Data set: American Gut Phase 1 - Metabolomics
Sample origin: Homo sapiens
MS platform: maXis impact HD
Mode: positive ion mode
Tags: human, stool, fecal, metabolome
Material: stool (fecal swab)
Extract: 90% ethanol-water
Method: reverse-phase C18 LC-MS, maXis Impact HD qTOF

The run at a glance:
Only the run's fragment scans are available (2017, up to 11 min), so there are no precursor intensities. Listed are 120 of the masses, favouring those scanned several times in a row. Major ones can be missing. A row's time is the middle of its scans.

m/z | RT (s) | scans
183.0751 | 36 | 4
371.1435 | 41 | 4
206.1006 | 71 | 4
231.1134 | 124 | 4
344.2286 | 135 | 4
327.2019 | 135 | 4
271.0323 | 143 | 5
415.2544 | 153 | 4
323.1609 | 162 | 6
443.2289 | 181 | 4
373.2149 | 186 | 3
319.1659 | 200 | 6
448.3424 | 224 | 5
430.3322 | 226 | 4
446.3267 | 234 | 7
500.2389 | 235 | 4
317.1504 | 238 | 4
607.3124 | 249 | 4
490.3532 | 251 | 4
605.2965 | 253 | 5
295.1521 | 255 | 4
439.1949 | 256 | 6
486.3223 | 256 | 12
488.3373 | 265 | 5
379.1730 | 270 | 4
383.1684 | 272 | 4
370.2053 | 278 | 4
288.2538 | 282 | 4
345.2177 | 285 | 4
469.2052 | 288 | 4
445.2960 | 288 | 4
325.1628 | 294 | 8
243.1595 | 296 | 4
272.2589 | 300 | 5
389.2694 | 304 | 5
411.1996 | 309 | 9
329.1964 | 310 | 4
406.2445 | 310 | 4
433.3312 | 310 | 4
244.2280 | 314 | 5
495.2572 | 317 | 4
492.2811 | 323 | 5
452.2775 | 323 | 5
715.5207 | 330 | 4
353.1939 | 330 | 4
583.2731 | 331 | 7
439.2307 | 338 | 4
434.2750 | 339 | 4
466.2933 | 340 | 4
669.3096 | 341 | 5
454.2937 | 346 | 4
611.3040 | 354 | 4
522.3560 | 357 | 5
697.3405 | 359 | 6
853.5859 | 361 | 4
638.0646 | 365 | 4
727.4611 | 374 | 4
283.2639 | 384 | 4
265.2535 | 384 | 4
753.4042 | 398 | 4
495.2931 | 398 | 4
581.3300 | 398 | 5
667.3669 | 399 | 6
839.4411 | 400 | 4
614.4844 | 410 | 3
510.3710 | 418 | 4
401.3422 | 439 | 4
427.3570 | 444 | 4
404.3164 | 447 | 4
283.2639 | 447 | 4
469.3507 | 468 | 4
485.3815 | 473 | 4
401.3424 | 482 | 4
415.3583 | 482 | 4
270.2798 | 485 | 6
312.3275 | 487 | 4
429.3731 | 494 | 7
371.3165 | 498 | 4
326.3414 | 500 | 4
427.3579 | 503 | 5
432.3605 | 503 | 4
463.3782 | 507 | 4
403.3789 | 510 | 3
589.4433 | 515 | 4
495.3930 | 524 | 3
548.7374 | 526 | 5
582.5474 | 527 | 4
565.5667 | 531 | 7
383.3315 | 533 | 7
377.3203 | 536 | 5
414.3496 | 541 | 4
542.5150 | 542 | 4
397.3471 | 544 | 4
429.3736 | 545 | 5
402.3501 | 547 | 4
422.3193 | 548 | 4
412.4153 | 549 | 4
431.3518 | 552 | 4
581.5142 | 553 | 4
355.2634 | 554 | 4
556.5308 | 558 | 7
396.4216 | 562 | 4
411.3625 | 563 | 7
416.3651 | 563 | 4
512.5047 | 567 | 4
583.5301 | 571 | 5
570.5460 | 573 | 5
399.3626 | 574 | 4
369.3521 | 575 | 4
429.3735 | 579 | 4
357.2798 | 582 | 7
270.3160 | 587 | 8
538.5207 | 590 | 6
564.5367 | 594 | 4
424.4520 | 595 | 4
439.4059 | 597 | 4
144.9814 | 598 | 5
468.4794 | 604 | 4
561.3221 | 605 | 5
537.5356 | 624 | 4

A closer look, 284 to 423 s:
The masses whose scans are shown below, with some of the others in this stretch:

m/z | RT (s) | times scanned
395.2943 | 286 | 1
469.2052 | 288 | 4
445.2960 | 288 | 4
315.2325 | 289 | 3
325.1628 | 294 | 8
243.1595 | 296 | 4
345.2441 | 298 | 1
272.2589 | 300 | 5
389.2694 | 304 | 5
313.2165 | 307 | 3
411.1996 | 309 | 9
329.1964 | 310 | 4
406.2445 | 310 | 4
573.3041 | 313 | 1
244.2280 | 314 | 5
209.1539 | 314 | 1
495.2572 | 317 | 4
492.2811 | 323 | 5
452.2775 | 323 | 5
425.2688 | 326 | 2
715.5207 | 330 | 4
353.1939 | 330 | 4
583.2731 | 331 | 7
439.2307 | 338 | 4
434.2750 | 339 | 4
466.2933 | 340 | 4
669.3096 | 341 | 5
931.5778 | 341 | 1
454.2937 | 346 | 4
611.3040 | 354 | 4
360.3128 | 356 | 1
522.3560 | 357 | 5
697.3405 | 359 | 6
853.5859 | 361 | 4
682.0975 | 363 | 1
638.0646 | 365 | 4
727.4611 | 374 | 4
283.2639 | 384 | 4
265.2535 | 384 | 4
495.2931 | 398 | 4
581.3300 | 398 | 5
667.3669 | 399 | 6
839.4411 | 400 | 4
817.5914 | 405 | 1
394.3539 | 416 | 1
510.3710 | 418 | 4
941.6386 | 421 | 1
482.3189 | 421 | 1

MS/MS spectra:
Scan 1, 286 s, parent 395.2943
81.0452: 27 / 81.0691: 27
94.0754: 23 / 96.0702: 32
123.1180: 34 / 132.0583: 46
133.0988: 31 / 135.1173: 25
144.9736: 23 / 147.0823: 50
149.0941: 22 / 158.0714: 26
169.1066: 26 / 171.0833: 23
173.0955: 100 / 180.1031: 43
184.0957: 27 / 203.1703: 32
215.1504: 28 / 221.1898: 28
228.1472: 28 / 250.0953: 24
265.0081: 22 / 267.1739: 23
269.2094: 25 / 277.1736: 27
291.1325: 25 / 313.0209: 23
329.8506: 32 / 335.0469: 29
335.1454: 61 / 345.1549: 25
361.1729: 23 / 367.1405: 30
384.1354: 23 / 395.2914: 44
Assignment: Small ions: 158.0714 C9H8N3+, 135.1173 C10H15+, 81.0452 C4H5N2+.

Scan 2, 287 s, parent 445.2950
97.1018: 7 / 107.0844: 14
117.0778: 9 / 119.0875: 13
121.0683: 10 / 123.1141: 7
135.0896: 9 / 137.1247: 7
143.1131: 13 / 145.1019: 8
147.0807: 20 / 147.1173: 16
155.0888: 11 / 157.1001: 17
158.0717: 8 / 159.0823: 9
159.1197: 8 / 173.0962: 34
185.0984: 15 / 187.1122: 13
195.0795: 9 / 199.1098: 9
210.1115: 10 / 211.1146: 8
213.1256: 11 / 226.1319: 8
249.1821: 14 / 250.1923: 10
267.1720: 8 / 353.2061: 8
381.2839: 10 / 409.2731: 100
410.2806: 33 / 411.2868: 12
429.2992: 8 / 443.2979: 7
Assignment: Composition C27H41O5+; not identified further.
Fragment ions:
m/z 97.1018 C7H13+
m/z 145.1019 C11H13+
m/z 147.0807 C10H11O+
m/z 147.1173 C11H15+
m/z 173.0962 C12H13O+
m/z 187.1122 C13H15O+
m/z 409.2731 C27H37O3+ (2 H2O lost)

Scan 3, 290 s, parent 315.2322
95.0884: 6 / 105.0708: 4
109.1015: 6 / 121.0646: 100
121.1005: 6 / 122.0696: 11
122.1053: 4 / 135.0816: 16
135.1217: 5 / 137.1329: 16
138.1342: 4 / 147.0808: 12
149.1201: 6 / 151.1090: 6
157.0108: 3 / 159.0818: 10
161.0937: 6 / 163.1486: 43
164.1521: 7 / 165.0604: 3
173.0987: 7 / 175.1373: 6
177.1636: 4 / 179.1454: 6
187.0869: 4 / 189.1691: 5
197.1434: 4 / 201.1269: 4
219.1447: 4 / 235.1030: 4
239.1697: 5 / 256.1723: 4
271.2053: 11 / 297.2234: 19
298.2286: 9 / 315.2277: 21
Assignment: Likely formula C21H30O2 ([M+H]+, ion C21H31O2+). Likely class: Steroids and steroid derivatives.
Fragment ions:
m/z 109.1015 C8H13+
m/z 121.0646 C8H9O+ (C13H22O lost)
m/z 121.1005 C9H13+ (C12H18O2 lost)
m/z 135.0816 C9H11O+ (C12H20O lost)
m/z 137.1329 C10H17+ (C11H14O2 lost)
m/z 147.0808 C10H11O+ (C11H20O lost)
m/z 159.0818 C11H11O+ (C10H20O lost)
m/z 163.1486 C12H19+ (C9H12O2 lost)
m/z 177.1636 C13H21+ (C8H10O2 lost)
m/z 271.2053 C19H27O+ (C2H4O lost)
Structure candidates for C21H30O2 [M+H]+, most likely first:
CC(O)C1CCC2C3CCC4=CC(=O)C=CC4(C)C3CCC12C (in silico): 0.11
CCC1(O)CCC2C3CCC4=CC(=O)C=CC4(C)C3CCC21C: 0.06
not listed: 0.83

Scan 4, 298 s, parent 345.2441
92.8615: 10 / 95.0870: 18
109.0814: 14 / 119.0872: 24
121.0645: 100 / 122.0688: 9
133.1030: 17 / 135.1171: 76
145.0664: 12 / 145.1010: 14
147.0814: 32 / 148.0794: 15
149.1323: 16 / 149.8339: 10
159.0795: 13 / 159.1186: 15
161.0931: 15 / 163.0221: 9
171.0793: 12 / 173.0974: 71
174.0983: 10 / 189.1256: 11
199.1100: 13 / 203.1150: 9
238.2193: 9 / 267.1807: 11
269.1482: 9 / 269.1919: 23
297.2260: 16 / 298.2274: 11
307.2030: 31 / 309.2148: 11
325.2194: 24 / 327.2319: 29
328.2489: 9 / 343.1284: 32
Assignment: Tentative composition C22H33O3+.
Fragment ions:
m/z 121.0645 C8H9O+
m/z 135.1171 C10H15+
m/z 145.1010 C11H13+
m/z 147.0814 C10H11O+ (C12H22O2 lost)
m/z 149.1323 C11H17+ (C11H16O3 lost)
m/z 173.0974 C12H13O+ (C10H20O2 lost)
m/z 269.1919 C19H25O+ (C3H8O2 lost)
m/z 327.2319 C22H31O2+ (H2O lost)
Structure candidates for C22H32O3 [M+H]+, most likely first:
CC(CO)C1CCC2C3C(O)CC4=CC(=O)C=CC4(C)C3CCC12C: 0.10
CC(CO)C1CC(O)C2C3CCC4=CC(=O)C=CC4(C)C3CCC12C: 0.08
CC(CO)C1CCC2C3CCC4=CC(=O)C=CC4(C)C3C(O)CC12C: 0.06
not listed: 0.76

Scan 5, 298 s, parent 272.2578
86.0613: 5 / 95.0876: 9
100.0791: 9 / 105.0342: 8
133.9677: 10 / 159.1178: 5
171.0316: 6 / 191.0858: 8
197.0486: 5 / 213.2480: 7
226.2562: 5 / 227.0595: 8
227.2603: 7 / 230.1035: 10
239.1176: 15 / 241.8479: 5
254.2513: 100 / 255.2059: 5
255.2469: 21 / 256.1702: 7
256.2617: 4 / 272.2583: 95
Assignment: Composition C16H34NO2+; not identified further. This scan alone may not settle the call.

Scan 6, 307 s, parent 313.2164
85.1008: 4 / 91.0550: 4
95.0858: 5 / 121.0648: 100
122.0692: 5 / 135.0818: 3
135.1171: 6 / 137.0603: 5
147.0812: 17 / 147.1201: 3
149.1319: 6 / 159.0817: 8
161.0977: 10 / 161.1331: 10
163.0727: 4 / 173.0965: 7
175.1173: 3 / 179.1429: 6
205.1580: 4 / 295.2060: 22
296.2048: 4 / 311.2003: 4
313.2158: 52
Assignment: Likely formula C21H28O2 ([M+H]+, ion C21H29O2+).
Fragment ions:
m/z 91.0550 C7H7+
m/z 95.0858 C7H11+
m/z 121.0648 C8H9O+ (C13H20O lost)
m/z 135.1171 C10H15+ (C11H14O2 lost)
m/z 137.0603 C8H9O2+ (C13H20 lost)
m/z 147.0812 C10H11O+ (C11H18O lost)
m/z 159.0817 C11H11O+ (C10H18O lost)
m/z 161.1331 C12H17+ (C9H12O2 lost)
m/z 173.0965 C12H13O+ (C9H16O lost)
m/z 179.1429 C12H19O+ (C9H10O lost)
m/z 295.2060 C21H27O+ (H2O lost)
m/z 313.2158 C21H29O2+ precursor
Structure candidates for C21H28O2 [M+H]+, most likely first:
Delta(1)-progesterone, CC(=O)C1CCC2C3CCC4=CC(=O)C=CC4(C)C3CCC12C: 0.48
CCCC12CCC3C(CCC4=CC(=O)C=CC43C)C1CCC2=O: 0.05
18-hydroxypregna-1,4,20-trien-3-one, C=CC1CCC2C3CCC4=CC(=O)C=CC4(C)C3CCC12CO: 0.05
not listed: 0.42

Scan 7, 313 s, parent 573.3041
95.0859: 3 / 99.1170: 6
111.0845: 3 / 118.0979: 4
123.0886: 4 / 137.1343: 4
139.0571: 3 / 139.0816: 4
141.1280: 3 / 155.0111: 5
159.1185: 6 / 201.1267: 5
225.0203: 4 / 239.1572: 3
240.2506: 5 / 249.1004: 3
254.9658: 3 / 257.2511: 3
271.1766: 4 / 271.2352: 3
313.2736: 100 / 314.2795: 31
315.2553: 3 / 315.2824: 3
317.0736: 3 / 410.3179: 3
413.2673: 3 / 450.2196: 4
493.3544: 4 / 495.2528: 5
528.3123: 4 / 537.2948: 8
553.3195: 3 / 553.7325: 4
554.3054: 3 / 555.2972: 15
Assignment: Tentatively the lipid LPI 16:0 (C25H49O12P, [M+H]+).
Fragment ions:
m/z 99.1170 C7H15+
m/z 155.0111 C3H8O5P+
m/z 313.2736 C19H37O3+

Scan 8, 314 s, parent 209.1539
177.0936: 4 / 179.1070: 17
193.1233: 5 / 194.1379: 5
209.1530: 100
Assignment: Likely formula C13H20O2 ([M+H]+, ion C13H21O2+).
Fragment ions:
m/z 179.1070 C11H15O2+ (C2H6 lost)
m/z 193.1233 C12H17O2+ (CH4 lost)
m/z 209.1530 C13H21O2+ precursor

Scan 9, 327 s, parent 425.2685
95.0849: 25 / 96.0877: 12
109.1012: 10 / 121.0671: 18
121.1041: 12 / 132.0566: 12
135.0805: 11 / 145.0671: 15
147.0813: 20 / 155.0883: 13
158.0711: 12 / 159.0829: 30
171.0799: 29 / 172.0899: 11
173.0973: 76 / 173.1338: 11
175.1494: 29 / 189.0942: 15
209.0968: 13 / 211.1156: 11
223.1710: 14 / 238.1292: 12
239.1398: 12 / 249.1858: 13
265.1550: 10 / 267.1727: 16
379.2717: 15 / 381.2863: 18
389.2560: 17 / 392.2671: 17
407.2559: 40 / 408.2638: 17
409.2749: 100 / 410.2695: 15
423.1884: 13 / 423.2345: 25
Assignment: Tentative composition C27H37O4+.

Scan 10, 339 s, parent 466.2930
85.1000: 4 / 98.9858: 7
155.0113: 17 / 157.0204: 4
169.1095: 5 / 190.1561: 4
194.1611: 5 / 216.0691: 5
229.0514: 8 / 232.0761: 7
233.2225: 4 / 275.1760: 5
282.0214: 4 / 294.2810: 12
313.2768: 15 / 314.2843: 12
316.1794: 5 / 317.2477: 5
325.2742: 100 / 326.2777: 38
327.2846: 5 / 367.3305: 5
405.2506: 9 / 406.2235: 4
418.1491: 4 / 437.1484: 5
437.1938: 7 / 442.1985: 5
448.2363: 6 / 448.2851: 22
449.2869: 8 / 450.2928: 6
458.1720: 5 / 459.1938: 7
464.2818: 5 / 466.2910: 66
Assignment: LPE 17:1, C22H44NO7P, [M+H]+; lysophosphatidylethanolamine by its class-specific fragments. Double-bond position and branching are not determined.
Fragment ions:
m/z 155.0113 C3H8O5P+
m/z 294.2810 C19H36NO+ (C3H9O6P lost)
m/z 317.2477 C21H33O2+
m/z 325.2742 C20H37O3+ (C2H8NO4P lost)
m/z 448.2851 C22H43NO6P+ (H2O lost)
m/z 466.2910 C22H45NO7P+ precursor

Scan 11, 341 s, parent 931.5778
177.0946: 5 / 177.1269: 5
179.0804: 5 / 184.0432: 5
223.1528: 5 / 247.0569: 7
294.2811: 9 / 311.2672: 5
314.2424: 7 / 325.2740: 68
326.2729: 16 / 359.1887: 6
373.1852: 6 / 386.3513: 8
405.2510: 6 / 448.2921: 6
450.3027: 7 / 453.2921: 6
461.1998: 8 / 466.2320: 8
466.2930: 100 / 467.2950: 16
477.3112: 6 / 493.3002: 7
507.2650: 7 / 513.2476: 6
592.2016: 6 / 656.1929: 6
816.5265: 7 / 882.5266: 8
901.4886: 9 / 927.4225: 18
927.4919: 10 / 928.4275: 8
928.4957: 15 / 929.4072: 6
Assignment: Elutes with scan 10, and together they fit one molecule, C22H44NO7P, as [M+H]+ there and [2M+H]+ here. Tentatively the lipid LPE 17:1 (C22H44NO7P, [2M+H]+). Another ion of the same compound would help confirm this.
Fragment ions:
m/z 177.1269 C12H17O+
m/z 247.0569 C8H11N2O7+
m/z 294.2811 C19H36NO+
m/z 325.2740 C20H37O3+
m/z 450.3027 C29H40NO3+
m/z 466.2930 C22H45NO7P+
m/z 513.2476 C22H42O11P+
m/z 882.5266 C43H82NO13P2+

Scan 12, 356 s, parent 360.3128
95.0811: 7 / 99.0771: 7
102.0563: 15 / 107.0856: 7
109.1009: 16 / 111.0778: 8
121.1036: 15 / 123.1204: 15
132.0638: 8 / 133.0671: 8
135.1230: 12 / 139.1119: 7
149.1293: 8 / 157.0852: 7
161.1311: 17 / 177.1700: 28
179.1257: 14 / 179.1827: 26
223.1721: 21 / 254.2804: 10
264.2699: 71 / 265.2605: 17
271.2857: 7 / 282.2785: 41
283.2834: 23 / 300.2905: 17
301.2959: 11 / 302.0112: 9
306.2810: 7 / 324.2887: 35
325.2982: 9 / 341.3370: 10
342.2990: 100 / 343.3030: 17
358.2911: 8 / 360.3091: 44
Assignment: Small ions: 149.1293 C6H17N2O2+, 139.1119 C9H15O+, 109.1009 C8H13+, 107.0856 C8H11+.

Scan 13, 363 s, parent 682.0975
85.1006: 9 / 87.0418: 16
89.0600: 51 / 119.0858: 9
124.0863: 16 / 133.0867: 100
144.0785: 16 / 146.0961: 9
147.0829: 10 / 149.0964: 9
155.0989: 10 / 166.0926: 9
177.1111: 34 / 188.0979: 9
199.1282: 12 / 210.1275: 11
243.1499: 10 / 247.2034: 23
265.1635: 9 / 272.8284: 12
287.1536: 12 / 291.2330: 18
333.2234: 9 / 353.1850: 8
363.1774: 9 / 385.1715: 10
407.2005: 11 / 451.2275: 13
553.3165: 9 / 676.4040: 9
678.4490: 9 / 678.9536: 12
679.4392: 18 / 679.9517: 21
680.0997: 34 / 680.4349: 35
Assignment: Small ions: 149.0964 C10H13O+, 146.0961 C10H12N+, 133.0867 C6H13O3+, 119.0858 C9H11+, 89.0600 C4H9O2+. Possible markers: 133.0867 (polyethylene glycol unit), 89.0600 (polyethylene glycol unit).

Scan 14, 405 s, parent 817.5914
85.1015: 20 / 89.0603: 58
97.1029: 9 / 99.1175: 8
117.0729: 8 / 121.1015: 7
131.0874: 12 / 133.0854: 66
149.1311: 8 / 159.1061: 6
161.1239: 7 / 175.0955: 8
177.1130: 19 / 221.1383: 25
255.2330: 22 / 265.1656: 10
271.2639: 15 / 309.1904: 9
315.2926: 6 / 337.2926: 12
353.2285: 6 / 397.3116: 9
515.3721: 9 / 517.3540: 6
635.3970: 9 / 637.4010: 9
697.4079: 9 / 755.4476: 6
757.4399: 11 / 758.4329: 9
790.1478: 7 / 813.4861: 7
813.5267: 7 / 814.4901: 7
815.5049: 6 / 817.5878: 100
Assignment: Small ions: 121.1015 C9H13+, 99.1175 C7H15+, 89.0603 C4H9O2+, 85.1015 C6H13+. Possible markers: 89.0603 (polyethylene glycol unit).

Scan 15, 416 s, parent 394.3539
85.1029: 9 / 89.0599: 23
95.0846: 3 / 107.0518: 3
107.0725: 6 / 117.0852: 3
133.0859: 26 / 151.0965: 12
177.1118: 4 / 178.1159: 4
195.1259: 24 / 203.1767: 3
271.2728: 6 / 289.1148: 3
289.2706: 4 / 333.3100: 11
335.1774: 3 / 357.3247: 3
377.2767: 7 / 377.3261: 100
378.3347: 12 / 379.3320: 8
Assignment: Likely formula C21H44O5 ([M+NH4]+, ion C21H48NO5+).
Fragment ions:
m/z 151.0965 C6H15O4+
m/z 377.3261 C21H45O5+ (NH3 lost)
Structure candidates for C21H44O5 [M+NH4]+, most likely first:
2-[2-[2-(2-tridecoxyethoxy)ethoxy]ethoxy]ethanol, CCCCCCCCCCCCCOCCOCCOCCOCCO: 0.24
2-[2-[2-[2-(11-methyldodecoxy)ethoxy]ethoxy]ethoxy]ethanol, CC(C)CCCCCCCCCCOCCOCCOCCOCCO: 0.10
CCCCCCCCCC(C)CCOCCOCCOCCOCCO (in silico): 0.03
not listed: 0.63

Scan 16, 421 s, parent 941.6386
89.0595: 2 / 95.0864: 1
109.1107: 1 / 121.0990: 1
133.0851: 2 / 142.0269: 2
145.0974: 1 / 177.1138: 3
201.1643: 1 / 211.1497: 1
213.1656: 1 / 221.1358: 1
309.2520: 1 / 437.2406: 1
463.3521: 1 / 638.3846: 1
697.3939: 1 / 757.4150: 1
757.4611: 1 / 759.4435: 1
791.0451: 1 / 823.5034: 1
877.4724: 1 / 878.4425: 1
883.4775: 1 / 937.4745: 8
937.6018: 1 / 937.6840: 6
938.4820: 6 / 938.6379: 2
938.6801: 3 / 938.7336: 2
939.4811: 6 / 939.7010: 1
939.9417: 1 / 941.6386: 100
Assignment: Small ions: 145.0974 C6H13N2O2+, 95.0864 C7H11+, 89.0595 C4H9O2+. Possible markers: 89.0595 (polyethylene glycol unit).

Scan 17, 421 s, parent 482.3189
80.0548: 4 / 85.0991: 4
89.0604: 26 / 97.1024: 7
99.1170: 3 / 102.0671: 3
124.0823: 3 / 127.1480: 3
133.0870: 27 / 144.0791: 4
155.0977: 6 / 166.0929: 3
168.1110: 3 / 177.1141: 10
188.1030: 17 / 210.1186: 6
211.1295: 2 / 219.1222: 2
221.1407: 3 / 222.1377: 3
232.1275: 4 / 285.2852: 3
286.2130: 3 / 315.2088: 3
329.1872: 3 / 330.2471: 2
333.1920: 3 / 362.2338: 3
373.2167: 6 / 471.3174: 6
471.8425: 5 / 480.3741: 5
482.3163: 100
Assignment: Small ions: 133.0870 C6H13O3+, 127.1480 C9H19+, 99.1170 C7H15+, 89.0604 C4H9O2+. Possible markers: 133.0870 (polyethylene glycol unit), 89.0604 (polyethylene glycol unit).

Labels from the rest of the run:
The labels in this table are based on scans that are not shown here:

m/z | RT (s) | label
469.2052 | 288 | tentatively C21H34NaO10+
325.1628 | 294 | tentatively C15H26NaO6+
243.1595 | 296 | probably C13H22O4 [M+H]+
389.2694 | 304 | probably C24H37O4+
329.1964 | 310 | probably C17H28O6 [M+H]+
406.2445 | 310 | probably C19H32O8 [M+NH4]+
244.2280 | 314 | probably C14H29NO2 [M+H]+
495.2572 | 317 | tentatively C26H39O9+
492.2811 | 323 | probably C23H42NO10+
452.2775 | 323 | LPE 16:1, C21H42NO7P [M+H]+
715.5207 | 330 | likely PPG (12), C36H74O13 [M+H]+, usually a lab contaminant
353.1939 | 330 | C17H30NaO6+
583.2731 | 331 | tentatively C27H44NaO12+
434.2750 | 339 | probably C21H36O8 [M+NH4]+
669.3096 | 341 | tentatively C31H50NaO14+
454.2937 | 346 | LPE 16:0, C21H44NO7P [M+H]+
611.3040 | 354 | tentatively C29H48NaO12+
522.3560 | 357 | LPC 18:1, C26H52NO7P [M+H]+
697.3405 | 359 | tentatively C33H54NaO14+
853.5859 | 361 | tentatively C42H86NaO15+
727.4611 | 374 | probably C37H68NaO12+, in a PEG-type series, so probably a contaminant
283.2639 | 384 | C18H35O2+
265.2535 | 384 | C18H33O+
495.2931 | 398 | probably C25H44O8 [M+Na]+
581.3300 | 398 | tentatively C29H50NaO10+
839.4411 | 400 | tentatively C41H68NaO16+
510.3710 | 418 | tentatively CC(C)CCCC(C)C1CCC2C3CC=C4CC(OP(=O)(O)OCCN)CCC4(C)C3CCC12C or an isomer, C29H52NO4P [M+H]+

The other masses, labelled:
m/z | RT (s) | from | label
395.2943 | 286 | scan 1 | unknown
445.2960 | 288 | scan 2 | C27H41O5+
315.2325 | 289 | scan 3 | probably C21H30O2 [M+H]+
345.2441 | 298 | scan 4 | tentatively C22H33O3+
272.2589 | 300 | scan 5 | probably C16H34NO2+
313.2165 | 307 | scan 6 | probably C21H28O2 [M+H]+
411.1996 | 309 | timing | probably [M+Na]+ of the molecule that gives 406.2445 (C19H32O8)
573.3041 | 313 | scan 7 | tentatively LPI 16:0, C25H49O12P [M+H]+
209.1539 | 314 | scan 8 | probably C13H20O2 [M+H]+
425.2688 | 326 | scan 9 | tentatively C27H37O4+
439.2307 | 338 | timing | probably [M+Na]+ of the molecule that gives 434.2750 (C21H36O8)
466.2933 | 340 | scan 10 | LPE 17:1, C22H44NO7P [M+H]+
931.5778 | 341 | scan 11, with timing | probably [2M+H]+ of the molecule that gives 466.2933 (LPE 17:1)
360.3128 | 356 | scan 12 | unknown
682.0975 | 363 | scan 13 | unknown
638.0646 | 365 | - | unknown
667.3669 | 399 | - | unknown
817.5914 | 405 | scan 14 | unknown
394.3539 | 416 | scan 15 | probably C21H44O5 [M+NH4]+, in a PEG-type series, so probably a contaminant
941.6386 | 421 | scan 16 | unknown
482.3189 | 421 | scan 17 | unknown

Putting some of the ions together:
- At 310 s, 2 masses probably come from one molecule, C19H32O8: 406.2445 [M+NH4]+ and 411.1996 [M+Na]+.
- At 339 s, 2 masses probably come from one molecule, C21H36O8: 434.2750 [M+NH4]+ and 439.2307 [M+Na]+.
- At 340 s, 2 masses probably come from one molecule, LPE 17:1 (C22H44NO7P): 466.2933 [M+H]+ and 931.5778 [2M+H]+.